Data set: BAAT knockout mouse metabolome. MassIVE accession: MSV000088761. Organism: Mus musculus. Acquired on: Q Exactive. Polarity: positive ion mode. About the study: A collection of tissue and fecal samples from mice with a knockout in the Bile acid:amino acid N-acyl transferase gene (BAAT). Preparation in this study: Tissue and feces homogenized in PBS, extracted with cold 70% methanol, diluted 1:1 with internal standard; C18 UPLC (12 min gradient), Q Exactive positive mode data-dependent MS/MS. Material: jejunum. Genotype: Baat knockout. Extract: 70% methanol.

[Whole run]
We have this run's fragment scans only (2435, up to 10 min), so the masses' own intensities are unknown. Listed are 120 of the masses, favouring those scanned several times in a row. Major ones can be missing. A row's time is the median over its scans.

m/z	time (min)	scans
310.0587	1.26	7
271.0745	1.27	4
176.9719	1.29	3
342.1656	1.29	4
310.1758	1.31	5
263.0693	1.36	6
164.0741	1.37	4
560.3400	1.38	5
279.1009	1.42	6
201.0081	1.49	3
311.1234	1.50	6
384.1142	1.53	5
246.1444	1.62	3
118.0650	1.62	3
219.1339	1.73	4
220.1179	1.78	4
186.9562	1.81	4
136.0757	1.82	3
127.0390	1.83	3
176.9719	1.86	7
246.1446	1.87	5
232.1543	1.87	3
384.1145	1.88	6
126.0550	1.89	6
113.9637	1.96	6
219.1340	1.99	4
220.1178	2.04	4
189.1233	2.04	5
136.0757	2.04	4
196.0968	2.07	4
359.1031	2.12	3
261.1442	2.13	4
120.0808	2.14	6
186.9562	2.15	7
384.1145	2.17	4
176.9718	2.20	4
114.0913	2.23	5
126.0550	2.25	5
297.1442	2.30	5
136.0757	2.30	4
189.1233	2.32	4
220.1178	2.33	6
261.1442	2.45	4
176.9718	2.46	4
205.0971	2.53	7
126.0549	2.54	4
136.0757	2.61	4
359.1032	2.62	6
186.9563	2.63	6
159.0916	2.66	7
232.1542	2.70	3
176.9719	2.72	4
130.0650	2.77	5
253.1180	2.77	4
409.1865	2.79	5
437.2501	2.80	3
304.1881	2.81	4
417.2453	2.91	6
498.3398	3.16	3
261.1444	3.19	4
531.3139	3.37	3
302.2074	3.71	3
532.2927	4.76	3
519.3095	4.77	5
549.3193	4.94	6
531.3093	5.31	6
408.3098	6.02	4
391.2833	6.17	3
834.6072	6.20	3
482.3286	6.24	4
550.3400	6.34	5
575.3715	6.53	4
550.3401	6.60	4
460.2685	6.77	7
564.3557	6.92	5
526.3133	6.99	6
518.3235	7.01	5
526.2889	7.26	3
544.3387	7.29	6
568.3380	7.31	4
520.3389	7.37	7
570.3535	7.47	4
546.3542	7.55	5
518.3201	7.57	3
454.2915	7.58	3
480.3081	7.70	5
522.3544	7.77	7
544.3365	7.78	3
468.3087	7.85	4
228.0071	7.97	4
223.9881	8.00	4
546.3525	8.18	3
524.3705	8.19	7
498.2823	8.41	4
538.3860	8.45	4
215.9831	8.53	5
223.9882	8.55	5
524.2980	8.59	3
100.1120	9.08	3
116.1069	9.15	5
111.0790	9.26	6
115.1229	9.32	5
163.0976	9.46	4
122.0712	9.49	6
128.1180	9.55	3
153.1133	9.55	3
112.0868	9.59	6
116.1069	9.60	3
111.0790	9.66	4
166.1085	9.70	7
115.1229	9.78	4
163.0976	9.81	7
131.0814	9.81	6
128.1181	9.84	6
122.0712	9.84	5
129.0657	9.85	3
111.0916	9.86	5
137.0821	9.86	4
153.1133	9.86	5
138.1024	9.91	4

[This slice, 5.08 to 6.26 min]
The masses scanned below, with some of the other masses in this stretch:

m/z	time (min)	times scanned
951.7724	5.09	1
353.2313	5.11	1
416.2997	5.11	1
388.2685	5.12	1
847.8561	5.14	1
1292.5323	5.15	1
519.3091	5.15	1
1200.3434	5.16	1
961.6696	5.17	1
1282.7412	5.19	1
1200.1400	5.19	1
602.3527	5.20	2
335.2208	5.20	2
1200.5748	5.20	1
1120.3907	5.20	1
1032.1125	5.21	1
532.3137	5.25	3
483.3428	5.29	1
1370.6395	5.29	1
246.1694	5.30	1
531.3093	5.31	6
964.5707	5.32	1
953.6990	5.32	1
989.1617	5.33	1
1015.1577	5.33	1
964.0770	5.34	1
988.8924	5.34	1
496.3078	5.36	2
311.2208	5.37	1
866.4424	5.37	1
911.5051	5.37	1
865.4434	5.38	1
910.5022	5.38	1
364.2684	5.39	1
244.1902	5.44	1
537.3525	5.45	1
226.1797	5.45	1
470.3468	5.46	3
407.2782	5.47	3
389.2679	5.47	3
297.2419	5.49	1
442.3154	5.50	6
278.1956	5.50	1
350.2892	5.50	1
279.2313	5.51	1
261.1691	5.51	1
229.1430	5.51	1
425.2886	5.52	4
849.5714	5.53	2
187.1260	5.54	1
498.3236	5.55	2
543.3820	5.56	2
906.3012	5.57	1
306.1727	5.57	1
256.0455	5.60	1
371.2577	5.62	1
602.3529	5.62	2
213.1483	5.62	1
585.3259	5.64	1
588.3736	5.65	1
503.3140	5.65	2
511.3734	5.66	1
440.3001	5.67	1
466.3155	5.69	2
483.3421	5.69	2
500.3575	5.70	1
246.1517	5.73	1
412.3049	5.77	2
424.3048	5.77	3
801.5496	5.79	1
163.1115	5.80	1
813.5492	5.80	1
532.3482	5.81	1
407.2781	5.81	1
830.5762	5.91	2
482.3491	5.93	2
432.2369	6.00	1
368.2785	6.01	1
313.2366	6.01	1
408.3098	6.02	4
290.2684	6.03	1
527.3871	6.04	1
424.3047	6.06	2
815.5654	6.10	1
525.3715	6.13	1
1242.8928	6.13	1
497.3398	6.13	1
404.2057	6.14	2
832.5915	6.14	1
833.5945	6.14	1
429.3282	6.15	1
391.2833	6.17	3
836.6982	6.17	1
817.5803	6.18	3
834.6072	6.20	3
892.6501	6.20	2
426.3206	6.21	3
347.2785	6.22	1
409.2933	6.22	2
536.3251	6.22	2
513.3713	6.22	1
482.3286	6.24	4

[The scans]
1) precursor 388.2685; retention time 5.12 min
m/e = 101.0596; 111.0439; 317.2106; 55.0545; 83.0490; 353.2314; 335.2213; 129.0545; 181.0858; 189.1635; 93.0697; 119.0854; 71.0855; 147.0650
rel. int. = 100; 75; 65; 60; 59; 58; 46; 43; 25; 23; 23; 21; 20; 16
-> [M+NH4]+ of C20H34O6; best candidate, uncertain: 6-keto-PGF1a, CCCCCC(O)C=CC1C(O)CC(O)C1CC(=O)CCCCC(=O)O. (p = 0.61).
Fragment ions:
  353.2314 C20H33O5+ (H2O + NH3 lost)
  335.2213 C20H31O4+ (2 H2O + NH3 lost)
  317.2106 C20H29O3+
  189.1635 C14H21+
  181.0858 C10H13O3+
  147.0650 C6H11O4+
  129.0545 C6H9O3+
  119.0854 C9H11+
  111.0439 C6H7O2+
  101.0596 C5H9O2+
  93.0697 C7H9+
  83.0490 C5H7O+
  71.0855 C5H11+
  55.0545 C4H7+
Candidates for C20H34O6 [M+NH4]+, with the chance of each:
  6-keto-PGF1a, CCCCCC(O)C=CC1C(O)CC(O)C1CC(=O)CCCCC(=O)O (0.61)
  CCCCCC(O)C=CC1C(O)CC2OC(C(O)CCCC(=O)O)CC21 (0.05)
  CCCCCC=CCC(O)C=CC(O)C1CC(O)C(CCCC(=O)O)O1 (0.04)
  something else (0.30)

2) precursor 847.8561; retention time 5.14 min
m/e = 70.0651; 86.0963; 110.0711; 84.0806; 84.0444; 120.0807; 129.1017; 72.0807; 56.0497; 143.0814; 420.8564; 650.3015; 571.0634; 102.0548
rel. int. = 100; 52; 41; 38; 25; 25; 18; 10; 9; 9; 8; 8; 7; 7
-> Small ions: 143.0814 C6H11N2O2+, 120.0807 C8H10N+, 110.0711 C5H8N3+, 102.0548 C4H8NO2+, 86.0963 C5H12N+, 84.0806 C5H10N+, 84.0444 C4H6NO+, 72.0807 C4H10N+, 70.0651 C4H8N+, 56.0497 C3H6N+. Possible markers: 120.0807 (phenylalanine immonium), 110.0711 (histidine immonium), 86.0963 (leucine or isoleucine immonium).

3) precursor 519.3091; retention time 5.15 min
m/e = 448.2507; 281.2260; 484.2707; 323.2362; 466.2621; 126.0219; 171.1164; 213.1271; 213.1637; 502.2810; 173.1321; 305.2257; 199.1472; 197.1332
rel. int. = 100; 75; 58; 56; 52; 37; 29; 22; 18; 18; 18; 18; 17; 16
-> [M+NH4]+ of C25H43NO7S; probably CC(CC(=O)NCCS(=O)(=O)O)C1CCC2C3C(O)CC4CC(O)CCC4(C)C3CC(O)C12C or a near isomer. (p = 0.87).
Fragment ions:
  502.2810 C25H44NO7S+ (NH3 lost)
  484.2707 C25H42NO6S+ (H2O + NH3 lost)
  466.2621 C25H40NO5S+ (2 H2O + NH3 lost)
  448.2507 C25H38NO4S+
  281.2260 C21H29+
  213.1637 C16H21+
  213.1271 C15H17O+
  199.1472 C15H19+
  197.1332 C15H17+
  173.1321 C13H17+
  171.1164 C13H15+
  126.0219 C2H8NO3S+
Candidates for C25H43NO7S [M+NH4]+, with the chance of each:
  CC(CC(=O)NCCS(=O)(=O)O)C1CCC2C3C(O)CC4CC(O)CCC4(C)C3CC(O)C12C (0.48)
  CC12CCC(O)CC1CC(O)C1C2CC(O)C2(C)C(CCCC(=O)NCCS(=O)(=O)O)CCC12 (0.12)
  something else (0.40)

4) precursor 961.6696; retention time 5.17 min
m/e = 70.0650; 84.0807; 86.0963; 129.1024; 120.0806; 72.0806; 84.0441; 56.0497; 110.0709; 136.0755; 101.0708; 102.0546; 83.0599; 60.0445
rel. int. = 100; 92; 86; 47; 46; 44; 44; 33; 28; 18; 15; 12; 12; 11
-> Small ions: 136.0755 C8H10NO+, 129.1024 C6H13N2O+, 120.0806 C8H10N+, 110.0709 C5H8N3+, 102.0546 C4H8NO2+, 101.0708 C4H9N2O+, 86.0963 C5H12N+, 84.0807 C5H10N+, 84.0441 C4H6NO+, 83.0599 C4H7N2+, 72.0806 C4H10N+, 70.0650 C4H8N+, 60.0445 C2H6NO+, 56.0497 C3H6N+. Possible markers: 136.0755 (tyrosine immonium), 120.0806 (phenylalanine immonium), 110.0709 (histidine immonium).

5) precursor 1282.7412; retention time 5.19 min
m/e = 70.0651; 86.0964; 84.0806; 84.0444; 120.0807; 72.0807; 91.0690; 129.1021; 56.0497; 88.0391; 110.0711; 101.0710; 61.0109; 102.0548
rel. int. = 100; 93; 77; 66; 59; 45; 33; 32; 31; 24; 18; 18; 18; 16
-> Small ions: 129.1021 C6H13N2O+, 120.0807 C8H10N+, 110.0711 C5H8N3+, 102.0548 C4H8NO2+, 101.0710 C4H9N2O+, 88.0391 C3H6NO2+, 86.0964 C5H12N+, 84.0806 C5H10N+, 84.0444 C4H6NO+, 72.0807 C4H10N+, 70.0651 C4H8N+, 56.0497 C3H6N+. Possible markers: 120.0807 (phenylalanine immonium), 110.0711 (histidine immonium), 86.0964 (leucine or isoleucine immonium).

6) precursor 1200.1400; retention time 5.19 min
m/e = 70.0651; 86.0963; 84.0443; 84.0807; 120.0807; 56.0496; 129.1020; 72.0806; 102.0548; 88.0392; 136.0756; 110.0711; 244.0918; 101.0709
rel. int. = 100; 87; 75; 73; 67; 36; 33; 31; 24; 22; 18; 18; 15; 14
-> Small ions: 136.0756 C8H10NO+, 129.1020 C6H13N2O+, 120.0807 C8H10N+, 110.0711 C5H8N3+, 102.0548 C4H8NO2+, 101.0709 C4H9N2O+, 88.0392 C3H6NO2+, 86.0963 C5H12N+, 84.0807 C5H10N+, 84.0443 C4H6NO+, 72.0806 C4H10N+, 70.0651 C4H8N+, 56.0496 C3H6N+. Possible markers: 136.0756 (tyrosine immonium), 120.0807 (phenylalanine immonium), 110.0711 (histidine immonium).

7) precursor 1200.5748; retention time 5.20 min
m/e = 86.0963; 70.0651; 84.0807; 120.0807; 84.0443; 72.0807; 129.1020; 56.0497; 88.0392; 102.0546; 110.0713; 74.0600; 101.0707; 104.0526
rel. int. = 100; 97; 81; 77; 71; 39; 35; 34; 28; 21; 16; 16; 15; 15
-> Small ions: 129.1020 C6H13N2O+, 120.0807 C8H10N+, 110.0713 C5H8N3+, 102.0546 C4H8NO2+, 101.0707 C4H9N2O+, 88.0392 C3H6NO2+, 86.0963 C5H12N+, 84.0807 C5H10N+, 84.0443 C4H6NO+, 74.0600 C3H8NO+, 72.0807 C4H10N+, 70.0651 C4H8N+, 56.0497 C3H6N+. Possible markers: 120.0807 (phenylalanine immonium), 110.0713 (histidine immonium), 86.0963 (leucine or isoleucine immonium).

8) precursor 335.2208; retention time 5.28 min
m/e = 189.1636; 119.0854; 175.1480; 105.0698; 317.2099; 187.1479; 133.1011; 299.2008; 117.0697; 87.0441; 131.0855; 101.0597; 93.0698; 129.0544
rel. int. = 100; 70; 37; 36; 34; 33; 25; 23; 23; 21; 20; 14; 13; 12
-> Appears at about the same time as scan 1, and together they fit one molecule, C20H34O6, as [M+NH4]+ there and [M+H-2H2O]+ here. So this ion is probably C20H31O4+.
Fragment ions:
  317.2099 C20H29O3+ (H2O lost)
  299.2008 C20H27O2+ (2 H2O lost)
  189.1636 C14H21+ (C6H10O4 lost)
  187.1479 C14H19+ (C6H12O4 lost)
  175.1480 C13H19+ (C7H12O4 lost)
  133.1011 C10H13+
  131.0855 C10H11+
  129.0544 C6H9O3+
  119.0854 C9H11+
  117.0697 C9H9+
  105.0698 C8H9+
  101.0597 C5H9O2+
  93.0698 C7H9+
  87.0441 C4H7O2+

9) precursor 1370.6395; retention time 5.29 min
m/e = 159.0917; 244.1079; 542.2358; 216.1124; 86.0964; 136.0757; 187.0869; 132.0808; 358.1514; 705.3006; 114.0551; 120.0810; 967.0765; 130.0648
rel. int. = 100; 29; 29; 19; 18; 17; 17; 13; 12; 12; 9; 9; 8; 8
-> Small ions: 159.0917 C10H11N2+, 136.0757 C8H10NO+, 132.0808 C9H10N+, 130.0648 C9H8N+, 120.0810 C8H10N+, 114.0551 C5H8NO2+, 86.0964 C5H12N+. Possible markers: 159.0917 (tryptophan immonium), 136.0757 (tyrosine immonium), 86.0964 (leucine or isoleucine immonium).

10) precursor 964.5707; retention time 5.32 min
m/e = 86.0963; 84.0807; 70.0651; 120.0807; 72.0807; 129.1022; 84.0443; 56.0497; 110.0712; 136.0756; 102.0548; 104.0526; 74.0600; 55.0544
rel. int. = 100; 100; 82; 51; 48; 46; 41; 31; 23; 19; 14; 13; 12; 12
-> Small ions: 136.0756 C8H10NO+, 129.1022 C6H13N2O+, 120.0807 C8H10N+, 110.0712 C5H8N3+, 102.0548 C4H8NO2+, 86.0963 C5H12N+, 84.0807 C5H10N+, 84.0443 C4H6NO+, 74.0600 C3H8NO+, 72.0807 C4H10N+, 70.0651 C4H8N+, 56.0497 C3H6N+, 55.0544 C4H7+. Possible markers: 136.0756 (tyrosine immonium), 120.0807 (phenylalanine immonium), 110.0712 (histidine immonium).

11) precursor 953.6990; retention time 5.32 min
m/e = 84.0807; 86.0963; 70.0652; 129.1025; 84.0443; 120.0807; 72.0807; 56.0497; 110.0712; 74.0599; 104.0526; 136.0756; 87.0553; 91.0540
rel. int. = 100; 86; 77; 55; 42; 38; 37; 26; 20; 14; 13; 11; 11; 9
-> Small ions: 136.0756 C8H10NO+, 129.1025 C6H13N2O+, 120.0807 C8H10N+, 110.0712 C5H8N3+, 91.0540 C7H7+, 87.0553 C3H7N2O+, 86.0963 C5H12N+, 84.0807 C5H10N+, 84.0443 C4H6NO+, 74.0599 C3H8NO+, 72.0807 C4H10N+, 70.0652 C4H8N+, 56.0497 C3H6N+. Possible markers: 120.0807 (phenylalanine immonium), 110.0712 (histidine immonium), 86.0963 (leucine or isoleucine immonium).

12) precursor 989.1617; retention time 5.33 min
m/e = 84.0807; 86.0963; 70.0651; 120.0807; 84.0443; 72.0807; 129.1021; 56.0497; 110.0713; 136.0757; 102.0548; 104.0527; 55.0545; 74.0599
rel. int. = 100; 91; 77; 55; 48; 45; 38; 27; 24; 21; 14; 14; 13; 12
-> Small ions: 136.0757 C8H10NO+, 129.1021 C6H13N2O+, 120.0807 C8H10N+, 110.0713 C5H8N3+, 102.0548 C4H8NO2+, 86.0963 C5H12N+, 84.0807 C5H10N+, 84.0443 C4H6NO+, 74.0599 C3H8NO+, 72.0807 C4H10N+, 70.0651 C4H8N+, 56.0497 C3H6N+, 55.0545 C4H7+. Possible markers: 136.0757 (tyrosine immonium), 120.0807 (phenylalanine immonium), 110.0713 (histidine immonium).

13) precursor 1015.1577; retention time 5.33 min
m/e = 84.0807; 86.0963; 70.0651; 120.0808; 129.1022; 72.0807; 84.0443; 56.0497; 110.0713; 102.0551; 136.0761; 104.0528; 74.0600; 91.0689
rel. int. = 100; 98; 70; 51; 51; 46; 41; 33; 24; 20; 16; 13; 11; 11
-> Small ions: 136.0761 C8H10NO+, 129.1022 C6H13N2O+, 120.0808 C8H10N+, 110.0713 C5H8N3+, 102.0551 C4H8NO2+, 86.0963 C5H12N+, 84.0807 C5H10N+, 84.0443 C4H6NO+, 74.0600 C3H8NO+, 72.0807 C4H10N+, 70.0651 C4H8N+, 56.0497 C3H6N+. Possible markers: 136.0761 (tyrosine immonium), 120.0808 (phenylalanine immonium), 110.0713 (histidine immonium).

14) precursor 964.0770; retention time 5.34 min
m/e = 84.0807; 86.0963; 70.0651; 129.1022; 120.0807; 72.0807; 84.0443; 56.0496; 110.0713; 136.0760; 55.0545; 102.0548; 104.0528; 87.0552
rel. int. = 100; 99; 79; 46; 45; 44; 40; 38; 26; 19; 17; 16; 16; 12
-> Small ions: 136.0760 C8H10NO+, 129.1022 C6H13N2O+, 120.0807 C8H10N+, 110.0713 C5H8N3+, 102.0548 C4H8NO2+, 87.0552 C3H7N2O+, 86.0963 C5H12N+, 84.0807 C5H10N+, 84.0443 C4H6NO+, 72.0807 C4H10N+, 70.0651 C4H8N+, 56.0496 C3H6N+, 55.0545 C4H7+. Possible markers: 136.0760 (tyrosine immonium), 120.0807 (phenylalanine immonium), 110.0713 (histidine immonium).

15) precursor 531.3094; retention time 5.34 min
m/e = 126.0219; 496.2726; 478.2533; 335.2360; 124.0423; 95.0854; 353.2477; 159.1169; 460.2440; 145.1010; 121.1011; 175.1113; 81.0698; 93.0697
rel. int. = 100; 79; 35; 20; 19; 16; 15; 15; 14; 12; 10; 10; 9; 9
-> C26H47N2O7S+; most likely C26H43NO7S as [M+NH4]+. No structure assigned. (p = 0.96). Class: Steroids and steroid derivatives.
Fragment ions:
  496.2726 C26H42NO6S+ (H2O + NH3 lost)
  175.1113 C12H15O+
  159.1169 C12H15+
  145.1010 C11H13+
  126.0219 C2H8NO3S+
  124.0423 C3H10NO2S+
  121.1011 C9H13+
  95.0854 C7H11+
  93.0697 C7H9+
  81.0698 C6H9+
Candidates for C26H43NO7S [M+NH4]+, with the chance of each:
  7-oxo-taurodeoxycholate, CC(CCC(=O)NCCS(=O)(=O)O)C1CCC2C3C(=O)CC4CC(O)CCC4(C)C3CC(O)C12C (0.17)
  CC(CCC(=O)NCCS(=O)(=O)O)C1CCC2C3C(=O)C(O)C4CC(O)CCC4(C)C3CCC12C (in silico) (0.09)
  something else (0.74)

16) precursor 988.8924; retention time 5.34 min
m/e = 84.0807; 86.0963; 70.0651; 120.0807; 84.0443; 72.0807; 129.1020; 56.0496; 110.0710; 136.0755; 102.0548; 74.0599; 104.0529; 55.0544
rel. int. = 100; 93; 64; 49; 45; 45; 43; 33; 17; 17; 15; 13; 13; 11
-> Small ions: 136.0755 C8H10NO+, 129.1020 C6H13N2O+, 120.0807 C8H10N+, 110.0710 C5H8N3+, 102.0548 C4H8NO2+, 86.0963 C5H12N+, 84.0807 C5H10N+, 84.0443 C4H6NO+, 74.0599 C3H8NO+, 72.0807 C4H10N+, 70.0651 C4H8N+, 56.0496 C3H6N+, 55.0544 C4H7+. Possible markers: 136.0755 (tyrosine immonium), 120.0807 (phenylalanine immonium), 110.0710 (histidine immonium).

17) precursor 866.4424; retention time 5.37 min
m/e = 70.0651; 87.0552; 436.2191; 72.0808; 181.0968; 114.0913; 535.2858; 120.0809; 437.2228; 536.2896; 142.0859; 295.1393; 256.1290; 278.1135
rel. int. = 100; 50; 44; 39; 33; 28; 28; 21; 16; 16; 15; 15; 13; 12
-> Small ions: 142.0859 C7H12NO2+, 120.0809 C8H10N+, 114.0913 C6H12NO+, 87.0552 C3H7N2O+, 72.0808 C4H10N+, 70.0651 C4H8N+. Possible markers: 120.0809 (phenylalanine immonium), 70.0651 (proline immonium).

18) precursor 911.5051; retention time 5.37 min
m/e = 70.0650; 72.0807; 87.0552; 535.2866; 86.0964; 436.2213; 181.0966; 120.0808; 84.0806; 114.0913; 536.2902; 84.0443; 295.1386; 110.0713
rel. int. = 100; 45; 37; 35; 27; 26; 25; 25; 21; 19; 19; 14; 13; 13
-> Small ions: 120.0808 C8H10N+, 114.0913 C6H12NO+, 110.0713 C5H8N3+, 87.0552 C3H7N2O+, 86.0964 C5H12N+, 84.0806 C5H10N+, 84.0443 C4H6NO+, 72.0807 C4H10N+, 70.0650 C4H8N+. Possible markers: 120.0808 (phenylalanine immonium), 86.0964 (leucine or isoleucine immonium), 84.0806 (lysine or pipecolate immonium).

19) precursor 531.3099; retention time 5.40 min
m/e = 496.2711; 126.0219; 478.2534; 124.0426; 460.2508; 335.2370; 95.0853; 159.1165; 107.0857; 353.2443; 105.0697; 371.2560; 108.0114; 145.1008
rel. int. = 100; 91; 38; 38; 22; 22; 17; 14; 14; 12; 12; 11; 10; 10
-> C26H47N2O7S+; most likely C26H43NO7S as [M+NH4]+. No structure assigned. (p = 0.94).
Fragment ions:
  496.2711 C26H42NO6S+ (H2O + NH3 lost)
  460.2508 C26H38NO4S+
  371.2560 C24H35O3+
  353.2443 C19H33N2O4+ (C7H14O3S lost)
  159.1165 C12H15+
  145.1008 C11H13+
  126.0219 C2H8NO3S+
  124.0426 C3H10NO2S+
  108.0114 C2H6NO2S+
  107.0857 C8H11+
  105.0697 C8H9+
  95.0853 C7H11+
Candidates for C26H43NO7S [M+NH4]+, with the chance of each:
  7-oxo-taurodeoxycholate, CC(CCC(=O)NCCS(=O)(=O)O)C1CCC2C3C(=O)CC4CC(O)CCC4(C)C3CC(O)C12C (0.17)
  CC(CCC(=O)NCCS(=O)(=O)O)C1CCC2C3C(=O)C(O)C4CC(O)CCC4(C)C3CCC12C (in silico) (0.09)
  something else (0.74)

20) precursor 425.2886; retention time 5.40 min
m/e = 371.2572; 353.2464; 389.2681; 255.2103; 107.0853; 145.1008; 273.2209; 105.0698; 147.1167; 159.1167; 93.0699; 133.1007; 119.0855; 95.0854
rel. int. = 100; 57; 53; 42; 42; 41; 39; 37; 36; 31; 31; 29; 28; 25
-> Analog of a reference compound (CC1CCC2(CO)C(C(=O)O)=CCCC2C1(C)CCC(CO)CCO); mass difference +70.0419, +C4H6O. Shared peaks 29, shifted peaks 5. So [M+H]+ of C24H40O6. The formula is firmer than the structure.
Fragment ions:
  389.2681 C24H37O4+ (2 H2O lost)
  371.2572 C24H35O3+ (3 H2O lost)
  353.2464 C24H33O2+
  273.2209 C19H29O+ (C5H12O5 lost)
  159.1167 C12H15+
  147.1167 C11H15+
  145.1008 C11H13+
  133.1007 C10H13+
  119.0855 C9H11+
  107.0853 C8H11+
  105.0698 C8H9+
  95.0854 C7H11+
  93.0699 C7H9+

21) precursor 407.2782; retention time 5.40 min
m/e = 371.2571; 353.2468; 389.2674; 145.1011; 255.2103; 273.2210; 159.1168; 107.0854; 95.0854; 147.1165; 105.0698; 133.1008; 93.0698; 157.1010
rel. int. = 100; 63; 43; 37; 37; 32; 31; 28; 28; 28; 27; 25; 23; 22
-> Elutes with scan 20, and the two masses fit one molecule, C24H40O6, as [M+H]+ there and [M+H-H2O]+ here. The ion is then C24H39O5+.
Fragment ions:
  389.2674 C24H37O4+ (H2O lost)
  371.2571 C24H35O3+ (2 H2O lost)
  353.2468 C24H33O2+ (3 H2O lost)
  273.2210 C19H29O+ (C5H10O4 lost)
  255.2103 C19H27+ (C5H12O5 lost)
  159.1168 C12H15+
  157.1010 C12H13+
  147.1165 C11H15+
  145.1011 C11H13+
  133.1008 C10H13+
  107.0854 C8H11+
  105.0698 C8H9+
  95.0854 C7H11+
  93.0698 C7H9+

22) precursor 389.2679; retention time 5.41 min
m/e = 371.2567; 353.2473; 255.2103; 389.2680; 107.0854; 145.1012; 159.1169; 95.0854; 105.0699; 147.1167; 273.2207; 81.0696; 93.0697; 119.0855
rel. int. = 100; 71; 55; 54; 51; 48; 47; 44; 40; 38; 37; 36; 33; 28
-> Elutes with scan 20, and together they fit one molecule, C24H40O6, as [M+H]+ there and [M+H-2H2O]+ here. The ion is then C24H37O4+.
Fragment ions:
  389.2680 C24H37O4+ precursor
  371.2567 C24H35O3+ (H2O lost)
  353.2473 C24H33O2+ (2 H2O lost)
  273.2207 C19H29O+ (C5H8O3 lost)
  255.2103 C19H27+ (C5H10O4 lost)
  159.1169 C12H15+
  147.1167 C11H15+
  145.1012 C11H13+
  119.0855 C9H11+
  107.0854 C8H11+
  105.0699 C8H9+
  95.0854 C7H11+
  93.0697 C7H9+
  81.0696 C6H9+

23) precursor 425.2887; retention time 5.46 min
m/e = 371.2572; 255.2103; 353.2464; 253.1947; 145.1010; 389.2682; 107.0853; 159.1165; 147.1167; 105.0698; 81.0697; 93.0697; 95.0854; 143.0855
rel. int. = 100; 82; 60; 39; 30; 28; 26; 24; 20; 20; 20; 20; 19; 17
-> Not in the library, but it fragments like a known compound (CC1CCC2(CO)C(C(=O)O)=CCCC2C1(C)CCC(CO)CCO) offset by +70.0419 = +C4H6O. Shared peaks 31, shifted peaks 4. Formula C24H40O6, [M+H]+. Treat the relationship as a lead only.
Fragment ions:
  389.2682 C24H37O4+ (2 H2O lost)
  371.2572 C24H35O3+ (3 H2O lost)
  353.2464 C24H33O2+
  159.1165 C12H15+
  147.1167 C11H15+
  145.1010 C11H13+
  143.0855 C11H11+
  107.0853 C8H11+
  105.0698 C8H9+
  95.0854 C7H11+
  93.0697 C7H9+
  81.0697 C6H9+

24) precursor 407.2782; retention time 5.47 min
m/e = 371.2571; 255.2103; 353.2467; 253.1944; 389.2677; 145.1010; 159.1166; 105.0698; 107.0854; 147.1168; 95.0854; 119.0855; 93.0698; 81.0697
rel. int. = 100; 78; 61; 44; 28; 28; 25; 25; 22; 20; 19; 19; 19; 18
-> Appears at about the same time as scan 20, and together they fit one molecule, C24H40O6, as [M+H]+ there and [M+H-H2O]+ here. So this ion is probably C24H39O5+.
Fragment ions:
  389.2677 C24H37O4+ (H2O lost)
  371.2571 C24H35O3+ (2 H2O lost)
  353.2467 C24H33O2+ (3 H2O lost)
  255.2103 C19H27+ (C5H12O5 lost)
  159.1166 C12H15+
  147.1168 C11H15+
  145.1010 C11H13+
  119.0855 C9H11+
  107.0854 C8H11+
  105.0698 C8H9+
  95.0854 C7H11+
  93.0698 C7H9+
  81.0697 C6H9+

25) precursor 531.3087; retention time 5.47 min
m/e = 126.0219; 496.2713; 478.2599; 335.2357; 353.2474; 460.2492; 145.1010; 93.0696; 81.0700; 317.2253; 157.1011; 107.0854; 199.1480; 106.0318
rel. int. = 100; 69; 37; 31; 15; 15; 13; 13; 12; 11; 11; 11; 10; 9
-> C26H47N2O7S+; most likely C26H43NO7S as [M+NH4]+. No structure assigned. (p = 0.95).
Fragment ions:
  496.2713 C26H42NO6S+ (H2O + NH3 lost)
  478.2599 C26H40NO5S+ (2 H2O + NH3 lost)
  199.1480 C15H19+
  157.1011 C12H13+
  145.1010 C11H13+
  126.0219 C2H8NO3S+
  107.0854 C8H11+
  106.0318 C3H8NOS+
  93.0696 C7H9+
  81.0700 C6H9+
Candidates for C26H43NO7S [M+NH4]+, with the chance of each:
  7-oxo-taurodeoxycholate, CC(CCC(=O)NCCS(=O)(=O)O)C1CCC2C3C(=O)CC4CC(O)CCC4(C)C3CC(O)C12C (0.22)
  CC(CCC(=O)NCCS(=O)(=O)O)C1CCC2C3C(=O)C(O)C4CC(O)CCC4(C)C3CCC12C (in silico) (0.08)
  something else (0.70)

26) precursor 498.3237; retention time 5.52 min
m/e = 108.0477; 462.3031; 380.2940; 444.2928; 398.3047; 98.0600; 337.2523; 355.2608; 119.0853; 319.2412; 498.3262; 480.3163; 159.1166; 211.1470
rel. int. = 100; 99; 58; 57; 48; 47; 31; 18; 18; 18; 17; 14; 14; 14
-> The ion is C27H48NO5S+. (p = 0.99).
Fragment ions:
  498.3262 C27H48NO5S+ precursor
  462.3031 C27H44NO3S+ (2 H2O lost)
  444.2928 C27H42NO2S+ (3 H2O lost)
  398.3047 C26H40NO2+
  380.2940 C26H38NO+
  337.2523 C24H33O+
  319.2412 C24H31+
  211.1470 C16H19+
  159.1166 C12H15+
  119.0853 C9H11+
  108.0477 C3H10NOS+
  98.0600 C5H8NO+

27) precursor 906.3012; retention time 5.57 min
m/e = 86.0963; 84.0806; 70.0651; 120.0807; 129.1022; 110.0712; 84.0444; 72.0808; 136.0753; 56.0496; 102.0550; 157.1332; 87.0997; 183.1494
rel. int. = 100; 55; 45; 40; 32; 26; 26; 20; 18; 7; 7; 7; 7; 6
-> Small ions: 157.1332 C8H17N2O+, 136.0753 C8H10NO+, 129.1022 C6H13N2O+, 120.0807 C8H10N+, 110.0712 C5H8N3+, 102.0550 C4H8NO2+, 86.0963 C5H12N+, 84.0806 C5H10N+, 84.0444 C4H6NO+, 72.0808 C4H10N+, 70.0651 C4H8N+, 56.0496 C3H6N+. Possible markers: 136.0753 (tyrosine immonium), 120.0807 (phenylalanine immonium), 110.0712 (histidine immonium).

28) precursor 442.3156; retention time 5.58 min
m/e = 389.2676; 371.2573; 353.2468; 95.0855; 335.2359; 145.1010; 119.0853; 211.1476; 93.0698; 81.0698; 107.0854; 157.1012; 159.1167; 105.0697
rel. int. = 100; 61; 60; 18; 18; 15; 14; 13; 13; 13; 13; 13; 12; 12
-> Appears at about the same time as scan 20, and together they fit one molecule, C24H40O6, as [M+H]+ there and [M+NH4]+ here. The ion is then C24H44NO6+.
Fragment ions:
  389.2676 C24H37O4+ (2 H2O + NH3 lost)
  371.2573 C24H35O3+
  353.2468 C24H33O2+
  211.1476 C16H19+
  159.1167 C12H15+
  157.1012 C12H13+
  145.1010 C11H13+
  119.0853 C9H11+
  107.0854 C8H11+
  105.0697 C8H9+
  95.0855 C7H11+
  93.0698 C7H9+
  81.0698 C6H9+

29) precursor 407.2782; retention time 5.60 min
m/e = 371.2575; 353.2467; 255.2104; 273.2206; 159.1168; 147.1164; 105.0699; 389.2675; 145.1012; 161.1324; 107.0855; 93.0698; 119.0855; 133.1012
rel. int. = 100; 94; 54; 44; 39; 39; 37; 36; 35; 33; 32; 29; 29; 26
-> Comes out with scan 20, and the two masses fit one molecule, C24H40O6, as [M+H]+ there and [M+H-H2O]+ here. The ion is then C24H39O5+.
Fragment ions:
  389.2675 C24H37O4+ (H2O lost)
  371.2575 C24H35O3+ (2 H2O lost)
  353.2467 C24H33O2+ (3 H2O lost)
  273.2206 C19H29O+ (C5H10O4 lost)
  255.2104 C19H27+ (C5H12O5 lost)
  161.1324 C12H17+
  159.1168 C12H15+
  147.1164 C11H15+
  145.1012 C11H13+
  133.1012 C10H13+
  119.0855 C9H11+
  107.0855 C8H11+
  105.0699 C8H9+
  93.0698 C7H9+

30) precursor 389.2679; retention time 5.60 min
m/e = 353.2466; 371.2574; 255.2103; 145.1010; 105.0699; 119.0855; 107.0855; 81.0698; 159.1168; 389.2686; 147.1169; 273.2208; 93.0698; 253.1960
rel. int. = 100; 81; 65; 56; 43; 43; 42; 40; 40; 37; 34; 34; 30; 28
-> This mass peaks at the same time as that of scan 20, and together they fit one molecule, C24H40O6, as [M+H]+ there and [M+H-2H2O]+ here. The ion is then C24H37O4+.
Fragment ions:
  389.2686 C24H37O4+ precursor
  371.2574 C24H35O3+ (H2O lost)
  353.2466 C24H33O2+ (2 H2O lost)
  159.1168 C12H15+
  147.1169 C11H15+
  145.1010 C11H13+
  119.0855 C9H11+
  107.0855 C8H11+
  105.0699 C8H9+
  93.0698 C7H9+
  81.0698 C6H9+

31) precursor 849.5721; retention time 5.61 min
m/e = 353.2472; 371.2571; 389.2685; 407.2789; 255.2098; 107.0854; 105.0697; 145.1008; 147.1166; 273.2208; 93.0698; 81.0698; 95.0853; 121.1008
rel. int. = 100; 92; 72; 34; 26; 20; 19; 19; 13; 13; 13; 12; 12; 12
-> This mass peaks at the same time as that of scan 20, and together they fit one molecule, C24H40O6, as [M+H]+ there and [2M+H]+ here. That would make the ion C48H81O12+.
Fragment ions:
  407.2789 C24H39O5+
  389.2685 C24H37O4+
  371.2571 C24H35O3+
  353.2472 C24H33O2+
  273.2208 C19H29O+
  255.2098 C19H27+
  147.1166 C11H15+
  145.1008 C11H13+
  121.1008 C9H13+
  107.0854 C8H11+
  105.0697 C8H9+
  95.0853 C7H11+
  93.0698 C7H9+
  81.0698 C6H9+

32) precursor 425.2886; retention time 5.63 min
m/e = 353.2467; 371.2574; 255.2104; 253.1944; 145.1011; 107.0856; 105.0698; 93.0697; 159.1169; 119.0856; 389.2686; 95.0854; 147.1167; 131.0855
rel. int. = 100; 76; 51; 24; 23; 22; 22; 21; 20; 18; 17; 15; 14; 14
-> C24H41O6+; most likely C24H40O6 as [M+H]+. No structure assigned. (p = 0.93). Class: Steroids and steroid derivatives.
Fragment ions:
  389.2686 C24H37O4+ (2 H2O lost)
  371.2574 C24H35O3+ (3 H2O lost)
  353.2467 C24H33O2+
  159.1169 C12H15+
  147.1167 C11H15+
  145.1011 C11H13+
  131.0855 C10H11+
  119.0856 C9H11+
  107.0856 C8H11+
  105.0698 C8H9+
  95.0854 C7H11+
  93.0697 C7H9+

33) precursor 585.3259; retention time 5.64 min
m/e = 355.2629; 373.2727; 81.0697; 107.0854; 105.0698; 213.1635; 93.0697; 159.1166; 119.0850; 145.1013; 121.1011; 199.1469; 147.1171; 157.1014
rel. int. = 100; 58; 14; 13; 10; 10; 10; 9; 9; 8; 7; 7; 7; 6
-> [M+H]+ of C30H48O11; probably Cholic acid glucuronide, CC(CCC(=O)O)C1CCC2C3C(O)CC4CC(OC5OC(C(=O)O)C(O)C(O)C5O)CCC4(C)C3CC(O)C12C or a near isomer. (p = 0.84). Class: Steroids and steroid derivatives.
Fragment ions:
  373.2727 C24H37O3+
  355.2629 C24H35O2+
  213.1635 C16H21+
  159.1166 C12H15+
  157.1014 C12H13+
  147.1171 C11H15+
  145.1013 C11H13+
  121.1011 C9H13+
  119.0850 C9H11+
  107.0854 C8H11+
  105.0698 C8H9+
  93.0697 C7H9+
  81.0697 C6H9+

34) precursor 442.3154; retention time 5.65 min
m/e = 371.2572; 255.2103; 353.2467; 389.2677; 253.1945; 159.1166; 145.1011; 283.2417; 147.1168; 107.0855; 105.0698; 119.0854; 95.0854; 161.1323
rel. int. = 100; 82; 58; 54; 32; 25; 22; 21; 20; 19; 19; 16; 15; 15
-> This mass peaks at the same time as that of scan 20, and together they fit one molecule, C24H40O6, as [M+H]+ there and [M+NH4]+ here. The ion is then C24H44NO6+.
Fragment ions:
  389.2677 C24H37O4+ (2 H2O + NH3 lost)
  371.2572 C24H35O3+
  353.2467 C24H33O2+
  283.2417 C21H31+
  161.1323 C12H17+
  159.1166 C12H15+
  147.1168 C11H15+
  145.1011 C11H13+
  119.0854 C9H11+
  107.0855 C8H11+
  105.0698 C8H9+
  95.0854 C7H11+
Candidates for C24H40O6 [M+NH4]+, with the chance of each:
  1b,3a,7b-Trihydroxy-5b-cholanoic acid, CC12CCC3C(C(O)CC4CC(O)CC(O)C43C)C1CCC2C(O)CCCC(=O)O (0.05)
  CC(CC(O)C(=O)O)C1CC(O)C2C3C(O)CC4CC(O)CCC4(C)C3CCC12C (0.04)
  CC(C(O)CC(=O)O)C1CCC2C3C(O)CC4CC(O)CCC4(C)C3CC(O)C12C (0.03)
  something else (0.88)

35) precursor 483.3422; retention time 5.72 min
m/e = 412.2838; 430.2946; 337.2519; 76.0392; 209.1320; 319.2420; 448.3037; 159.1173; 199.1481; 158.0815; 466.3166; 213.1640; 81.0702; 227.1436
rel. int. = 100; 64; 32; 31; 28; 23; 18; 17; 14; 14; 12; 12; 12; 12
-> Tentative: glycocholic acid (C26H43NO6, [M+NH4]+), CC(CCC(=O)NCC(=O)O)C1CCC2C3C(O)CC4CC(O)CCC4(C)C3CC(O)C12C, or a close isomer.
Fragment ions:
  412.2838 C26H38NO3+
  337.2519 C24H33O+
  319.2420 C24H31+
  227.1436 C16H19O+
  213.1640 C16H21+
  209.1320 C16H17+
  199.1481 C15H19+
  159.1173 C12H15+
  158.0815 C7H12NO3+
  81.0702 C6H9+
  76.0392 C2H6NO2+

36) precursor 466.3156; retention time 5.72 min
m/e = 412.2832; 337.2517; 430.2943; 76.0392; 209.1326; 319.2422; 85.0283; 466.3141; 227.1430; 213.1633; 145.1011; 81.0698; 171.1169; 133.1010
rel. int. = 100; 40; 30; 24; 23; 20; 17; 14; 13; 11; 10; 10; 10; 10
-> Appears at about the same time as scan 35, and the two masses fit one molecule, C26H43NO6, as [M+NH4]+ there and [M+H]+ here. glycocholic acid, C26H43NO6, [M+H]+, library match (level 2). SMILES CC(CCC(=O)NCC(=O)O)C1CCC2C3C(O)CC4CC(O)CCC4(C)C3CC(O)C12C.
Fragment ions:
  466.3141 C26H44NO6+ precursor
  430.2943 C26H40NO4+ (2 H2O lost)
  412.2832 C26H38NO3+ (3 H2O lost)
  337.2517 C24H33O+
  319.2422 C24H31+
  227.1430 C16H19O+
  213.1633 C16H21+
  209.1326 C16H17+
  171.1169 C13H15+
  145.1011 C11H13+
  133.1010 C10H13+
  81.0698 C6H9+
  76.0392 C2H6NO2+

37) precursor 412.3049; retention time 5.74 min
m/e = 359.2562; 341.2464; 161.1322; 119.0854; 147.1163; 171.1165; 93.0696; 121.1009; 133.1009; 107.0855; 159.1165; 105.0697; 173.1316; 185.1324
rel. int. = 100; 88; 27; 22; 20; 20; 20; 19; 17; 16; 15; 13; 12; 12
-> The ion is C23H42NO5+. (p = 1.00). Class: Steroids and steroid derivatives.
Fragment ions:
  359.2562 C23H35O3+ (2 H2O + NH3 lost)
  341.2464 C23H33O2+
  185.1324 C14H17+
  173.1316 C13H17+
  171.1165 C13H15+
  161.1322 C12H17+
  159.1165 C12H15+
  147.1163 C11H15+
  133.1009 C10H13+
  121.1009 C9H13+
  119.0854 C9H11+
  107.0855 C8H11+
  105.0697 C8H9+
  93.0696 C7H9+

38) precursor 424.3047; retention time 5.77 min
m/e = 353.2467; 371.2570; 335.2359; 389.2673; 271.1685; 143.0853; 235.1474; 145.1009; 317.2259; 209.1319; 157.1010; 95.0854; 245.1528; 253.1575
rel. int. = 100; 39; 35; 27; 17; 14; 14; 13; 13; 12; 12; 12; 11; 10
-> The ion is C24H42NO5+. (p = 1.00). Class: Steroids and steroid derivatives.
Fragment ions:
  389.2673 C24H37O4+ (H2O + NH3 lost)
  371.2570 C24H35O3+ (2 H2O + NH3 lost)
  353.2467 C24H33O2+
  335.2359 C24H31O+
  209.1319 C16H17+
  157.1010 C12H13+
  145.1009 C11H13+
  143.0853 C11H11+
  95.0854 C7H11+

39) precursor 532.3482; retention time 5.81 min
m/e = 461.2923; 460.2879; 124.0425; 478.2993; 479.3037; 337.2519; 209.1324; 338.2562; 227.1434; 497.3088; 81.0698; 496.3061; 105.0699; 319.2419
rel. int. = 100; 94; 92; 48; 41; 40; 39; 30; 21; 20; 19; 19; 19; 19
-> Tentatively CC(CCC(=O)NCCS(C)(=O)=O)C1CCC2C3C(O)CC4CC(O)CCC4(C)C3CC(O)C12C or a related isomer (C27H47NO6S, [M+NH4]+). What was isolated is the M+1 isotope of that ion. (p = 0.51)

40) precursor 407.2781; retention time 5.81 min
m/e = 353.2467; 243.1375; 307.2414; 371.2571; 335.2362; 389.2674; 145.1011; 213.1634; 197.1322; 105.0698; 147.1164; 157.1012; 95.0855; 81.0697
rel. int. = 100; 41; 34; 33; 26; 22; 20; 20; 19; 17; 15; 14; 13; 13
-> C24H38O5, seen as [M+H]+. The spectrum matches 3-alpha-7-beta-12-keto, CC(CCC(=O)O)C1CCC2C3C(O)CC4CC(O)CCC4(C)C3CC(=O)C12C (MSI level 2).
Fragment ions:
  389.2674 C24H37O4+ (H2O lost)
  371.2571 C24H35O3+ (2 H2O lost)
  353.2467 C24H33O2+ (3 H2O lost)
  335.2362 C24H31O+
  307.2414 C23H31+
  213.1634 C16H21+ (C8H18O5 lost)
  197.1322 C15H17+
  157.1012 C12H13+
  147.1164 C11H15+
  145.1011 C11H13+
  105.0698 C8H9+
  95.0855 C7H11+
  81.0697 C6H9+

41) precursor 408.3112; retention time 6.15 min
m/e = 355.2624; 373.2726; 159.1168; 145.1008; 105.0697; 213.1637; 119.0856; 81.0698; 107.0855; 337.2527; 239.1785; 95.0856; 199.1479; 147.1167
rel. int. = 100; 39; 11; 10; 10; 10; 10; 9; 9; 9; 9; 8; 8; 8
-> Tentatively 7alpha-hydroxy-3-oxo-5beta-cholan-24-oate, CC(CCC(=O)O)C1CCC2C3C(O)CC4CC(=O)CCC4(C)C3CCC12C or a related isomer (C24H38O4, [M+NH4]+). (p = 0.67). Class: Steroids and steroid derivatives.
Fragment ions:
  373.2726 C24H37O3+ (H2O + NH3 lost)
  355.2624 C24H35O2+ (2 H2O + NH3 lost)
  337.2527 C24H33O+
  213.1637 C16H21+
  199.1479 C15H19+
  159.1168 C12H15+
  147.1167 C11H15+
  145.1008 C11H13+
  119.0856 C9H11+
  107.0855 C8H11+
  105.0697 C8H9+
  95.0856 C7H11+
  81.0698 C6H9+

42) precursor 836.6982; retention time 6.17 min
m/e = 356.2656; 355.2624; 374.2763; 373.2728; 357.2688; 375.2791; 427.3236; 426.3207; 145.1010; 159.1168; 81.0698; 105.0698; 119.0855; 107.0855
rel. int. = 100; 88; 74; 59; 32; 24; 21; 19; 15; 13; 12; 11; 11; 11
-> Small ions: 159.1168 C12H15+, 145.1010 C11H13+, 119.0855 C9H11+, 107.0855 C8H11+, 105.0698 C8H9+, 81.0698 C6H9+.

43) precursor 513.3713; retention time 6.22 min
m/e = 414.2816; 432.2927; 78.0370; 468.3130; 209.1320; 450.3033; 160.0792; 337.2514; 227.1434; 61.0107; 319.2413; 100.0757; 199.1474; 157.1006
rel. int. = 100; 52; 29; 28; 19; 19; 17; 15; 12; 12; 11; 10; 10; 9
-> Losses from the precursor: C2H7N to 468.3130. Tentative formulas, best first: C28H53N2O4S+ 0.57. Under C28H53N2O4S+: peaks explained: 468.3130 C26H46NO4S+, 450.3033 C26H44NO3S+, 432.2927 C26H42NO2S+, 414.2816 C26H40NOS+, 337.2514 C16H37N2O3S+, 319.2413 C16H35N2O2S+, 227.1434 C16H19O+, 199.1474 C15H19+, 160.0792 C7H14NOS+, 157.1006 C12H13+, 100.0757 C5H10NO+, 78.0370 C2H8NS+, 61.0107 C2H5S+.

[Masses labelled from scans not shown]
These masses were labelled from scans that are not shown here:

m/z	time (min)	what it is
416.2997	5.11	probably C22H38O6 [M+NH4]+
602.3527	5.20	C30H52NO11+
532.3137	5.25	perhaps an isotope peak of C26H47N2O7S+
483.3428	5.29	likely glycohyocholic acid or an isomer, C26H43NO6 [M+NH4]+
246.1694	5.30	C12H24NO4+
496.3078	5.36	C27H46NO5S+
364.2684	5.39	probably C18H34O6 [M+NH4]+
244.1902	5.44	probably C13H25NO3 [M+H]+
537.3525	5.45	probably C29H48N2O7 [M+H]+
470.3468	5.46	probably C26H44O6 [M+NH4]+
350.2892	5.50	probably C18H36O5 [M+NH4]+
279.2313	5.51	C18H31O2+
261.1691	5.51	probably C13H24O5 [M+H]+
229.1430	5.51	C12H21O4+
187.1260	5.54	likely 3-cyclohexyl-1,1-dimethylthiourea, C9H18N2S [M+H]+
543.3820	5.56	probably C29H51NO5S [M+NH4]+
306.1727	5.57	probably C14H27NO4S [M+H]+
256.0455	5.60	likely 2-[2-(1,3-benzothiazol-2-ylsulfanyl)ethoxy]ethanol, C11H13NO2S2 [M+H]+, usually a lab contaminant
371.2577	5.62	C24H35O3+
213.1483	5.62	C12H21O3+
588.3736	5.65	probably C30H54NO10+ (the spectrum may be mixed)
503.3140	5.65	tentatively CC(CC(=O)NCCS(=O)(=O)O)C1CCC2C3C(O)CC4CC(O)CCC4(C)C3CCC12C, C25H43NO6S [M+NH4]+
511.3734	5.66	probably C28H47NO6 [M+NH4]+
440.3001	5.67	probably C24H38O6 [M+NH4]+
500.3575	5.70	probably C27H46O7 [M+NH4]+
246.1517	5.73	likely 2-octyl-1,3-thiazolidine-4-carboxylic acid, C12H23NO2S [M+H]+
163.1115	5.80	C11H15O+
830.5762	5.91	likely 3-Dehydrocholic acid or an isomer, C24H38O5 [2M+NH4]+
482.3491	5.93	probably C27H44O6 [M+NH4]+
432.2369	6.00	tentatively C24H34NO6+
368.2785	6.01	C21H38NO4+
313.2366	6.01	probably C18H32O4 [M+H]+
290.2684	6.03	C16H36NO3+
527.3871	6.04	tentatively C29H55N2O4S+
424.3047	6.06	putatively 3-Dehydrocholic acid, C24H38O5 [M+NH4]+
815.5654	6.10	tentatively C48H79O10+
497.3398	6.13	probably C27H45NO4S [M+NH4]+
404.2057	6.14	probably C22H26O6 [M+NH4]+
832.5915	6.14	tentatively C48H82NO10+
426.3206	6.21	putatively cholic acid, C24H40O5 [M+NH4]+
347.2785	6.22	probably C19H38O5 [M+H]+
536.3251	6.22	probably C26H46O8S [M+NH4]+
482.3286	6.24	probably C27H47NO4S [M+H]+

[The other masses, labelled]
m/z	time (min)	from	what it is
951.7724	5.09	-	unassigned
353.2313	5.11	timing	probably [M+H-H2O]+ of the molecule that gives 388.2685 (tentatively 6-keto-PGF1a)
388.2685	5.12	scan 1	tentatively 6-keto-PGF1a, C20H34O6 [M+NH4]+
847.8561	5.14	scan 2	unassigned
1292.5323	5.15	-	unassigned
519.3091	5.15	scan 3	likely CC(CC(=O)NCCS(=O)(=O)O)C1CCC2C3C(O)CC4CC(O)CCC4(C)C3CC(O)C12C or an isomer, C25H43NO7S [M+NH4]+
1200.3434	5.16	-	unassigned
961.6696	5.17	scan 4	unassigned
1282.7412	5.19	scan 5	unassigned
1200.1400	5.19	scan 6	unassigned
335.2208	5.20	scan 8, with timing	probably [M+H-2H2O]+ of the molecule that gives 388.2685 (tentatively 6-keto-PGF1a)
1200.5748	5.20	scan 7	unassigned
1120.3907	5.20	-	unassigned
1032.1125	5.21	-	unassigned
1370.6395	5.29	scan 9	unassigned
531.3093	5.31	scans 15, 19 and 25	probably C26H43NO7S [M+NH4]+
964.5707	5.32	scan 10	unassigned
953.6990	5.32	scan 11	unassigned
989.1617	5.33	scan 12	unassigned
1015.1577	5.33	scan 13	unassigned
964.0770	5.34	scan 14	unassigned
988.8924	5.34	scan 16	unassigned
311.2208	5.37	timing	probably [M+H-2H2O]+ of the molecule that gives 364.2684 (C18H34O6)
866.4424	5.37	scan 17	unassigned
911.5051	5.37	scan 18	unassigned
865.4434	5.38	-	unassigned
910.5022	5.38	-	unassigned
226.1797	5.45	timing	probably [M+H-H2O]+ of the molecule that gives 244.1902 (C13H25NO3)
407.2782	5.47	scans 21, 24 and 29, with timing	probably [M+H-H2O]+ of the molecule that gives 425.2886 (C24H40O6)
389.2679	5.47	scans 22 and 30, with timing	probably [M+H-2H2O]+ of the molecule that gives 425.2886 (C24H40O6)
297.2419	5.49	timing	probably [M+H-2H2O]+ of the molecule that gives 350.2892 (C18H36O5)
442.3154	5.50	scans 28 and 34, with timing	probably [M+NH4]+ of the molecule that gives 425.2886 (C24H40O6)
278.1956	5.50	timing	probably [M+NH4]+ of the molecule that gives 261.1691 (C13H24O5)
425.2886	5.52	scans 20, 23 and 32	probably C24H40O6 [M+H]+
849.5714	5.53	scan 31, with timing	probably [2M+H]+ of the molecule that gives 425.2886 (C24H40O6)
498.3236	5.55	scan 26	C27H48NO5S+
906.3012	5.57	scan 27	unassigned
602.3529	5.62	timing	probably [M+NH4]+ of the molecule that gives 585.3259 (likely Cholic acid glucuronide or an isomer)
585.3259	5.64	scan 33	likely Cholic acid glucuronide or an isomer, C30H48O11 [M+H]+
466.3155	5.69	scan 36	putatively glycocholic acid, C26H43NO6 [M+H]+
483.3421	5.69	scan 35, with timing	probably [M+NH4]+ of the molecule that gives 466.3155 (putatively glycocholic acid)
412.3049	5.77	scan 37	C23H42NO5+
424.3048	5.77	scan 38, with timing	probably [M+NH4]+ of the molecule that gives 407.2781 (putatively 3-alpha-7-beta-12-keto)
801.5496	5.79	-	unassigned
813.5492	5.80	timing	probably [2M+H]+ of the molecule that gives 407.2781 (putatively 3-alpha-7-beta-12-keto)
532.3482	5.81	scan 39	perhaps an isotope peak of C27H51N2O6S+
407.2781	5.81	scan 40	putatively 3-alpha-7-beta-12-keto, C24H38O5 [M+H]+
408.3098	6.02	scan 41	tentatively 7alpha-hydroxy-3-oxo-5beta-cholan-24-oate or an isomer, C24H38O4 [M+NH4]+
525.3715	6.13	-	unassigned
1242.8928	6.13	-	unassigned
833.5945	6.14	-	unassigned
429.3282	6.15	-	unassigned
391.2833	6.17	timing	probably [M+H-H2O]+ of the molecule that gives 426.3206 (putatively cholic acid)
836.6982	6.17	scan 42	unassigned
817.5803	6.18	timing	probably [2M+H]+ of the molecule that gives 426.3206 (putatively cholic acid)
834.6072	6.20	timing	probably [2M+NH4]+ of the molecule that gives 426.3206 (putatively cholic acid)
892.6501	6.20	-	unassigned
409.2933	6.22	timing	probably [M+H]+ of the molecule that gives 426.3206 (putatively cholic acid)
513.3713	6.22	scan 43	unassigned

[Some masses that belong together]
- At 5.12 min, 3 masses probably come from one molecule, tentatively 6-keto-PGF1a (C20H34O6): 388.2685 [M+NH4]+, 353.2313 [M+H-H2O]+ and 335.2208 [M+H-2H2O]+.
- At 5.39 min, 2 masses probably come from one molecule, C18H34O6: 364.2684 [M+NH4]+ and 311.2208 [M+H-2H2O]+.
- At 5.44 min, 2 masses probably come from one molecule, C13H25NO3: 244.1902 [M+H]+ and 226.1797 [M+H-H2O]+.
- At 5.50 min, 2 masses probably come from one molecule, C18H36O5: 350.2892 [M+NH4]+ and 297.2419 [M+H-2H2O]+.
- At 5.51 min, 2 masses probably come from one molecule, C13H24O5: 261.1691 [M+H]+ and 278.1956 [M+NH4]+.
- At 5.52 min, 5 masses probably come from one molecule, C24H40O6: 425.2886 [M+H]+, 442.3154 [M+NH4]+, 407.2782 [M+H-H2O]+, 389.2679 [M+H-2H2O]+ and 849.5714 [2M+H]+.
- At 5.64 min, 2 masses probably come from one molecule, likely Cholic acid glucuronide or an isomer (C30H48O11): 585.3259 [M+H]+ and 602.3529 [M+NH4]+.
- At 5.69 min, 2 masses probably come from one molecule, putatively glycocholic acid (C26H43NO6): 466.3155 [M+H]+ and 483.3421 [M+NH4]+.
- At 5.81 min, 3 masses probably come from one molecule, putatively 3-alpha-7-beta-12-keto (C24H38O5): 407.2781 [M+H]+, 424.3048 [M+NH4]+ and 813.5492 [2M+H]+.
- At 6.21 min, 5 masses probably come from one molecule, putatively cholic acid (C24H40O5): 426.3206 [M+NH4]+, 409.2933 [M+H]+, 391.2833 [M+H-H2O]+, 817.5803 [2M+H]+ and 834.6072 [2M+NH4]+.